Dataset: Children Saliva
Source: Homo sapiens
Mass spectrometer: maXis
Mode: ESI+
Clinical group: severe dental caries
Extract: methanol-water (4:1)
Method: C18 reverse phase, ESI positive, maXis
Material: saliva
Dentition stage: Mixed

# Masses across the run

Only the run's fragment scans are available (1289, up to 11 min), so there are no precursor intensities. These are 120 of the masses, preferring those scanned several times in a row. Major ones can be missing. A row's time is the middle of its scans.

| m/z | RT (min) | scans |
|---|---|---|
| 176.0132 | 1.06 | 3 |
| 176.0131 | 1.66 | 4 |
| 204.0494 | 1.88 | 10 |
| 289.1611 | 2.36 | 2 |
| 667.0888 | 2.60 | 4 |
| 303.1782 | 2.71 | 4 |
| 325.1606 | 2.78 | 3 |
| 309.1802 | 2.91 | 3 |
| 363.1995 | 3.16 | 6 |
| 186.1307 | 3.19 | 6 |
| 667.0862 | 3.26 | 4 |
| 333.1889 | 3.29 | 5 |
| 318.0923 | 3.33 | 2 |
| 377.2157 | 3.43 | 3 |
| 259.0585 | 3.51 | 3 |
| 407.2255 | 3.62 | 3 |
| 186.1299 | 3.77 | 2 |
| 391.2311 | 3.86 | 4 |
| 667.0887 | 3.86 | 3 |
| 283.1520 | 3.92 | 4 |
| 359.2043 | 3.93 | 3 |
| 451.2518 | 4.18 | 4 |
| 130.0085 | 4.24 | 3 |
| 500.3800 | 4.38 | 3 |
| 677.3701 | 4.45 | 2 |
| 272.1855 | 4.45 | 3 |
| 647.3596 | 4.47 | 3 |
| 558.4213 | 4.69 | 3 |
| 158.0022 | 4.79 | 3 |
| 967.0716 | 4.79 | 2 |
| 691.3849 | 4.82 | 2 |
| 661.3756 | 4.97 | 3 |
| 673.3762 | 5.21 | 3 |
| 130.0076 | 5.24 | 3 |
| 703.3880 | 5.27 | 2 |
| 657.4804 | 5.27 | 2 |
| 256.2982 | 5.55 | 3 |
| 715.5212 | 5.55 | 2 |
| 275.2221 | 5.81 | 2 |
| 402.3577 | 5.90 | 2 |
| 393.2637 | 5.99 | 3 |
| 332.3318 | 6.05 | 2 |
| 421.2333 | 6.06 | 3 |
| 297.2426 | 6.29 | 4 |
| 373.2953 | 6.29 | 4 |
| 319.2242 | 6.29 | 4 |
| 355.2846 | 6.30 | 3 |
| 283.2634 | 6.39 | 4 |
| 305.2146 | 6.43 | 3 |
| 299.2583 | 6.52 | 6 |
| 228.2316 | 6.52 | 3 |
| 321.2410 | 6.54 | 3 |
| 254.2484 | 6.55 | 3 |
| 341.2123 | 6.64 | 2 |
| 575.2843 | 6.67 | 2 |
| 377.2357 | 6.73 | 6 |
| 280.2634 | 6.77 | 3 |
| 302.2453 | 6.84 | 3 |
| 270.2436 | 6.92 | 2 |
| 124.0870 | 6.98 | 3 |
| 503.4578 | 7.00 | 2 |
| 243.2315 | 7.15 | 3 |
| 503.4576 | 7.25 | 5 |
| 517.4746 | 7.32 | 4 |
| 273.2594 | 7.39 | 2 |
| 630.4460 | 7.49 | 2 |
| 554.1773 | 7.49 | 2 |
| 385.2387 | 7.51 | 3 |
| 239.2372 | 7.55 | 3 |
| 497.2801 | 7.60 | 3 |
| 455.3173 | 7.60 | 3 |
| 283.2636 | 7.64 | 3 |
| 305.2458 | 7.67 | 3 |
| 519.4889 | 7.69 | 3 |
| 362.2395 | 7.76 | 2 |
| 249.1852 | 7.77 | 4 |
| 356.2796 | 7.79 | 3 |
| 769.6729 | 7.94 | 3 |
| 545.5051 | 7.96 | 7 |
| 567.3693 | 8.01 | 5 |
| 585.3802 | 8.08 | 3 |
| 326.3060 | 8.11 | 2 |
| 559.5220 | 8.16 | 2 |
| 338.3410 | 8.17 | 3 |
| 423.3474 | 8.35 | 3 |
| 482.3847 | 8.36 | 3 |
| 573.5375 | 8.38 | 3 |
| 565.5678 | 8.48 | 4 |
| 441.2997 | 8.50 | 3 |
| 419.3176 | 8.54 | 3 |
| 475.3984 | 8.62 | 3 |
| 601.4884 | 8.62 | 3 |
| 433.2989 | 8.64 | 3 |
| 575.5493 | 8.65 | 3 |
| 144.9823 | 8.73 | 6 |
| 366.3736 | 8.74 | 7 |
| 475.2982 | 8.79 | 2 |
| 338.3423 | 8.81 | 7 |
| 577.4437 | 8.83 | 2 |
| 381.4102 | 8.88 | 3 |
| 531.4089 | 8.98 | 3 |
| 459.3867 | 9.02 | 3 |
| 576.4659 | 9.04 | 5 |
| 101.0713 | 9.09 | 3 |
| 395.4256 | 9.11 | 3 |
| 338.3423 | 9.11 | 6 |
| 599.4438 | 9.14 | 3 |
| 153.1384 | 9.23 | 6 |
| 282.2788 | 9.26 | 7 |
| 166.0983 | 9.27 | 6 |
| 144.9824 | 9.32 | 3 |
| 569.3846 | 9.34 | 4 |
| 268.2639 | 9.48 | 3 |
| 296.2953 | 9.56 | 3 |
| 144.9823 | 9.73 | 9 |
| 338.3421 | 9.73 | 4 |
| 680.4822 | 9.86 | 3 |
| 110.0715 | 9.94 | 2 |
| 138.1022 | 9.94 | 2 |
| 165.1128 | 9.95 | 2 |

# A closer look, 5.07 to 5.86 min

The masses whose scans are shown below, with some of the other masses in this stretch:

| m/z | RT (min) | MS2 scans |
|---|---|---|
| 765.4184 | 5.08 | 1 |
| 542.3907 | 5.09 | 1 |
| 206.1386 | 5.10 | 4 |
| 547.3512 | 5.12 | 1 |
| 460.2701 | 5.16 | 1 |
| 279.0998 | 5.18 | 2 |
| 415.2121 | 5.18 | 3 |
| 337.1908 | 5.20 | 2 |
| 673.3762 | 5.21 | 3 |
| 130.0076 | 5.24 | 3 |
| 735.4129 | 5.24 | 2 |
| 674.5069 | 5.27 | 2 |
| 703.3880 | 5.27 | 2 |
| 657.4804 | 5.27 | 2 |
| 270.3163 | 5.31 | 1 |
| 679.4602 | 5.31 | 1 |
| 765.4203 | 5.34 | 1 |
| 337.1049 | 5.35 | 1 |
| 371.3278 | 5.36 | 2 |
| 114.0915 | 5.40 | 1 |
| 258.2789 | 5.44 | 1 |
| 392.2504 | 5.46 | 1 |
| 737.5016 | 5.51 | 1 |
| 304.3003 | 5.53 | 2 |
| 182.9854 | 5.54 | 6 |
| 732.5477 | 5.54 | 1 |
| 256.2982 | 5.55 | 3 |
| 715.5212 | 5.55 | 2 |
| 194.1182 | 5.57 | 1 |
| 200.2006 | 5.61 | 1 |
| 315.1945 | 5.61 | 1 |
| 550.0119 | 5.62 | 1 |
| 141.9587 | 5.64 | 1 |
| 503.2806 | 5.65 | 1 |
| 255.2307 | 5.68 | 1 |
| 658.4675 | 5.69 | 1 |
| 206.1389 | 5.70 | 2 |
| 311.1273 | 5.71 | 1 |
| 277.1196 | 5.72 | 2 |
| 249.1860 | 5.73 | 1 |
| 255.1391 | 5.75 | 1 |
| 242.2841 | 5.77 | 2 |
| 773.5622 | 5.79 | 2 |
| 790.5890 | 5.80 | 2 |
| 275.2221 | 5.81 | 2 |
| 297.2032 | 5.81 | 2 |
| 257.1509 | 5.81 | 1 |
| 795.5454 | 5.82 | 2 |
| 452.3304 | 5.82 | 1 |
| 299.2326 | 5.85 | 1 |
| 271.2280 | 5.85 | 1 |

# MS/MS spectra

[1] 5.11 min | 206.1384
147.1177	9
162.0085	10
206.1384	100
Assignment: Tentative composition C9H20NO4+. This scan alone may not settle the call.

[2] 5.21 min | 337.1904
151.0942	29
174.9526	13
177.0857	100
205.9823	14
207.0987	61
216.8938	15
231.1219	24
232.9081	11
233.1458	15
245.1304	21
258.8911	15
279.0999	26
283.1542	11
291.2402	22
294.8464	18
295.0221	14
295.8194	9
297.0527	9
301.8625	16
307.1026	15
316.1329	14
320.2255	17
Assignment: Tentative composition C21H25N2O2+. This scan alone may not settle the call. Much of the strong signal is not assigned to this ion.

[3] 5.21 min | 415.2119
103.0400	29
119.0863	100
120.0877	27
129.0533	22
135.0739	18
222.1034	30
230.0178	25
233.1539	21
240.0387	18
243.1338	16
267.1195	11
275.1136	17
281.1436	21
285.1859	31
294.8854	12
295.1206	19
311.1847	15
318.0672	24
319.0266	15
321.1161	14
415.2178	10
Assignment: The ion is C24H31O6+. This scan alone may not settle the call.

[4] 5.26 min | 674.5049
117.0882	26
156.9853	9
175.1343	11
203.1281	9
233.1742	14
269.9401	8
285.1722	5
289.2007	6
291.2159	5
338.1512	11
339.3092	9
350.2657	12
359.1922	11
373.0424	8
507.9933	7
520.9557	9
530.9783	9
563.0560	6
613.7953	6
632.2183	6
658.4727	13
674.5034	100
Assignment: Tentative composition C33H72NO12+. This ion alone may not settle the call.

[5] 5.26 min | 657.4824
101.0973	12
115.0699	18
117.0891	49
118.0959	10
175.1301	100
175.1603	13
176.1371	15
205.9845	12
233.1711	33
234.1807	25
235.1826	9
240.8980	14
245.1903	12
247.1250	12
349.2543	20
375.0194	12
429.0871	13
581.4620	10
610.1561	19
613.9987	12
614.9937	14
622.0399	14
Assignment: Tentative composition C33H69O12+. This scan alone may not settle the call. Much of the strong signal is not assigned to this ion.

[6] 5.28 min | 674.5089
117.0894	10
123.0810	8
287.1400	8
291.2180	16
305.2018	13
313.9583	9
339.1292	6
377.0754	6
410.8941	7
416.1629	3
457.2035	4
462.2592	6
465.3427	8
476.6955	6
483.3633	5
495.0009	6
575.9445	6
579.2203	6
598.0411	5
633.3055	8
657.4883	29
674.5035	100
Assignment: Tentative composition C33H72NO12+. This ion alone may not settle the call.

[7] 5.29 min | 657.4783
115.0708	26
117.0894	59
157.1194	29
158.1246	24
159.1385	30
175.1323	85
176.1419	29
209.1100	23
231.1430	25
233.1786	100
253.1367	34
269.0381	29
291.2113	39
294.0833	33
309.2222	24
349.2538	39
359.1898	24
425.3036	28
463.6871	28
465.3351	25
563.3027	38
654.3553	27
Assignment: Tentative composition C33H69O12+. This scan alone may not settle the call. Much of the strong signal is not assigned to this ion.

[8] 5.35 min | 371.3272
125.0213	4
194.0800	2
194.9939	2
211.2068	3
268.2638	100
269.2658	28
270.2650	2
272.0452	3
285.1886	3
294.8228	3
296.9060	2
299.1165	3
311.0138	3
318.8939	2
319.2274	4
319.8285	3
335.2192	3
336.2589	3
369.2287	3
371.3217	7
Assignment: Tentative composition C21H43N2O3+. This scan alone may not settle the call. (p = 0.70).
Peak assignments:
  m/z 268.2638 C17H34NO+

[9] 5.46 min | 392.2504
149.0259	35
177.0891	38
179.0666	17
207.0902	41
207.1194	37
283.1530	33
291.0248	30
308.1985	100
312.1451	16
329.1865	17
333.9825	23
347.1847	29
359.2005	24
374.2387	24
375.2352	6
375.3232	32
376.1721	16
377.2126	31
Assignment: Losses from the precursor: H2O to 374.2387.

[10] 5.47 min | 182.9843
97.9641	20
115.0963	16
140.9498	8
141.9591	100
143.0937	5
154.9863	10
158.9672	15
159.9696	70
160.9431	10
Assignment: Reads as inorganic or metal-containing ion. (p = 0.80)

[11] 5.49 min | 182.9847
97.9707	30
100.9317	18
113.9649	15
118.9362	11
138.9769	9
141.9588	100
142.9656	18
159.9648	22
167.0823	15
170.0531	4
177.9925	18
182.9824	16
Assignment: Likely iron adduct ion: FeC5H7N2O2+. (p = 0.70)

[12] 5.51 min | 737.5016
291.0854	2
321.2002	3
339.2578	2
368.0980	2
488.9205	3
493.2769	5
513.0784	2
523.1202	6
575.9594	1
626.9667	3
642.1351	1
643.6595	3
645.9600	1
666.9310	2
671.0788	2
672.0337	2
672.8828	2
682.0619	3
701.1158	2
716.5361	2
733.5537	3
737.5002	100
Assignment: Tentative composition C36H74NaO13+. This ion alone may not settle the call.

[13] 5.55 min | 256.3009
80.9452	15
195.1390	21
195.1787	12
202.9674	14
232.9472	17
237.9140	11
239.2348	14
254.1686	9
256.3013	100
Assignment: Tentative composition C17H38N+. This scan alone may not settle the call.

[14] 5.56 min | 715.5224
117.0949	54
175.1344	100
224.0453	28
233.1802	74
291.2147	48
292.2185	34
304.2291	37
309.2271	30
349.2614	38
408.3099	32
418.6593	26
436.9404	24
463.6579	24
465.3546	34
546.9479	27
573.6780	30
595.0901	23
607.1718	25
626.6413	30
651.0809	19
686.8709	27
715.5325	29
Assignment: Tentative composition C36H75O13+. Much of the strong signal is not assigned to this ion.

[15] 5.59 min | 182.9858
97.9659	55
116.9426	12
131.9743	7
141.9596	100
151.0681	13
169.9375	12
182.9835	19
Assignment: Likely iron adduct ion: FeC5H7N2O2+. This scan alone may not settle the call. (p = 0.68)

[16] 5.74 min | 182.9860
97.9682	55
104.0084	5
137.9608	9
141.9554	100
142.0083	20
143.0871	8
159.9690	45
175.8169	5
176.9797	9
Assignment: Likely iron adduct ion: FeC5H7N2O2+. (p = 0.70)

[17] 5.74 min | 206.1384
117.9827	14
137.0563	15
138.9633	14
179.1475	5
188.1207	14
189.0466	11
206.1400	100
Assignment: Tentative composition C9H20NO4+. This scan alone may not settle the call.

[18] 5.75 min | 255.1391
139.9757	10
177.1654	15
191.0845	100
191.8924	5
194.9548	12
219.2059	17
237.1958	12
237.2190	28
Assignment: Likely formula C17H18O2 ([M+H]+, ion C17H19O2+). This scan alone may not settle the call. (p = 0.73).
Ranked candidates for C17H18O2 [M+H]+:
  9,9-bis(methoxymethyl)fluorene, COCC1(COC)c2ccccc2-c2ccccc21, p=0.21
  1,2-dimethoxy-4-[2-(4-methylphenyl)ethenyl]benzene, COc1ccc(C=Cc2ccc(C)cc2)cc1OC, p=0.03
  none of these, p=0.76
Peak assignments:
  m/z 191.0845 C15H11+

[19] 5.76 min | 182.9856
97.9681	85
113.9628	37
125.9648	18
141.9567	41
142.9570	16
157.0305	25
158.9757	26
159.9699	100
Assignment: Reads as inorganic or metal-containing ion. (p = 0.80)

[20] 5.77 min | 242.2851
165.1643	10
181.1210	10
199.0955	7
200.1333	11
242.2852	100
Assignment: Tentative composition C16H36N+.

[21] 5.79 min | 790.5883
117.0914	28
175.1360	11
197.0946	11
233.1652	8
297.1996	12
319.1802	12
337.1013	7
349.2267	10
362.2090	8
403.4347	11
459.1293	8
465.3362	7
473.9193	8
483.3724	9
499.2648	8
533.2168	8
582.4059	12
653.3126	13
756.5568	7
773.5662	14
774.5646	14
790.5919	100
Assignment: Tentative composition C39H84NO14+. This ion alone may not settle the call.

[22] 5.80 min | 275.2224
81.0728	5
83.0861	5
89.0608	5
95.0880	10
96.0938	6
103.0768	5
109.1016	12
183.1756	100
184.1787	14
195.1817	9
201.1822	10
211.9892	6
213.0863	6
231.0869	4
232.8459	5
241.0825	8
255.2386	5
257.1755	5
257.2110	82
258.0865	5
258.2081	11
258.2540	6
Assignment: The ion is C15H31O4+. This scan alone may not settle the call.

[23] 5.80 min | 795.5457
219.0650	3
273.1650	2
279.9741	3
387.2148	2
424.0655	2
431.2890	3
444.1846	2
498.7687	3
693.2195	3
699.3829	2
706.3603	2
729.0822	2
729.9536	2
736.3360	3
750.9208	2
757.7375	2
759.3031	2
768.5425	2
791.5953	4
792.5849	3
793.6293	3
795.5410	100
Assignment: Tentative composition C39H80NaO14+. This ion alone may not settle the call.

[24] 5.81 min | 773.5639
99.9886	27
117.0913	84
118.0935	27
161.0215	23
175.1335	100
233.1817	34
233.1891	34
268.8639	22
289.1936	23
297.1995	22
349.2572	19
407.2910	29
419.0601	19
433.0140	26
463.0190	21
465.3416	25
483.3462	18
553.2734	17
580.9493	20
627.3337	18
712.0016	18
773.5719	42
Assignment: Tentative composition C39H81O14+. This scan alone may not settle the call. Much of the strong signal is not assigned to this ion.

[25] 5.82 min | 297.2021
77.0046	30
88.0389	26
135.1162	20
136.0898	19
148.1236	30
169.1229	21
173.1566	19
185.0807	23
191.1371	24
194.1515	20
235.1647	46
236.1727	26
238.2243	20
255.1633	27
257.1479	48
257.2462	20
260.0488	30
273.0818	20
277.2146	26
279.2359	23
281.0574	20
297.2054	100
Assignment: Tentative composition C15H30NaO4+. This ion alone may not settle the call. Much of the strong signal is not assigned to this ion.

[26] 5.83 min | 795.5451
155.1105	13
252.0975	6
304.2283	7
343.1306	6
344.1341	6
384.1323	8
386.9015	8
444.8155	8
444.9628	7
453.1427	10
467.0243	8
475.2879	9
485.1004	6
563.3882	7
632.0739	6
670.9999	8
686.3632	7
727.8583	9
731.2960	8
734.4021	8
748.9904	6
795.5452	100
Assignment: Tentative composition C39H80NaO14+. This ion alone may not settle the call.

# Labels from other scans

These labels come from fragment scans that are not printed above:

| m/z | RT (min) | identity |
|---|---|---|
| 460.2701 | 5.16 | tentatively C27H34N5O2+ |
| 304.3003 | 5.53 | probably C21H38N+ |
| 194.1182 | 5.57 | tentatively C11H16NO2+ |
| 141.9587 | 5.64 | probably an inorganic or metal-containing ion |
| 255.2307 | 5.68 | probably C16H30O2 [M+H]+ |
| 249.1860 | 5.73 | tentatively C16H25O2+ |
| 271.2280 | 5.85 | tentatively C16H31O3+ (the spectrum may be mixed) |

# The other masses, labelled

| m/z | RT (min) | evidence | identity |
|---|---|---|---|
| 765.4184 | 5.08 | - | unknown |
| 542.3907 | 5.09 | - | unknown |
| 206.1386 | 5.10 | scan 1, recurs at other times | tentatively C9H20NO4+ (perhaps background, or a peak's tail) |
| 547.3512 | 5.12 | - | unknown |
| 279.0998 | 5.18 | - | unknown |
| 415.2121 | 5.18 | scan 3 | probably C24H31O6+ |
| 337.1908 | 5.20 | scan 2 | tentatively C21H25N2O2+ (the spectrum may be mixed) |
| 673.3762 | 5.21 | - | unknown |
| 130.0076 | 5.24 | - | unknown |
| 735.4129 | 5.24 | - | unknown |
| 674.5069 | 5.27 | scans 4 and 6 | tentatively C33H72NO12+ |
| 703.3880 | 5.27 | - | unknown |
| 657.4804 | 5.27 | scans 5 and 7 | tentatively C33H69O12+ (the spectrum may be mixed) |
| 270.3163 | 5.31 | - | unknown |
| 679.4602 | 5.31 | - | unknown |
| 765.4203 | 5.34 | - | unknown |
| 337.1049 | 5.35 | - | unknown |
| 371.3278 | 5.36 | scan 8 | tentatively C21H43N2O3+ |
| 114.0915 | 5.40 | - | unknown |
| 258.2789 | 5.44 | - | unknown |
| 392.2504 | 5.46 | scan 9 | unknown |
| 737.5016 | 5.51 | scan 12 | tentatively C36H74NaO13+ |
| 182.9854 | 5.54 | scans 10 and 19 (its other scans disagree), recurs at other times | probably an inorganic or metal-containing ion (perhaps background, or a peak's tail) |
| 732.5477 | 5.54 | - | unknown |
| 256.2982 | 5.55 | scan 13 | tentatively C17H38N+ |
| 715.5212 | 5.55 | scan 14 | tentatively C36H75O13+ (the spectrum may be mixed) |
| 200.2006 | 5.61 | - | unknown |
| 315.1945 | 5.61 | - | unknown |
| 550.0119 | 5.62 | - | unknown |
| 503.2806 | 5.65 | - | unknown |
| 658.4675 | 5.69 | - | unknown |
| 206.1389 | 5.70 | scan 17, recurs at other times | tentatively C9H20NO4+ (perhaps background, or a peak's tail) |
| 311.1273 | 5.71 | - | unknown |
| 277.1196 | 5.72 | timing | probably [M+Na]+ of the molecule that gives 255.1391 (C17H18O2) |
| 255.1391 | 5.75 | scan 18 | probably C17H18O2 [M+H]+ |
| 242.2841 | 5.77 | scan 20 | tentatively C16H36N+ |
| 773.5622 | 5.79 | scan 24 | tentatively C39H81O14+ (the spectrum may be mixed) |
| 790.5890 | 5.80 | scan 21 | tentatively C39H84NO14+ |
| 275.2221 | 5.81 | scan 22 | probably C15H31O4+ |
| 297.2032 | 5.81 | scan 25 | tentatively C15H30NaO4+ (the spectrum may be mixed) |
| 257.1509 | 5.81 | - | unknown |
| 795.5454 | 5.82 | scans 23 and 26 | tentatively C39H80NaO14+ |
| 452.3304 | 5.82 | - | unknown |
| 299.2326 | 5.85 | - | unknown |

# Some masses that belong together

- At 5.75 min, 2 masses probably come from one molecule, C17H18O2: 255.1391 [M+H]+ and 277.1196 [M+Na]+.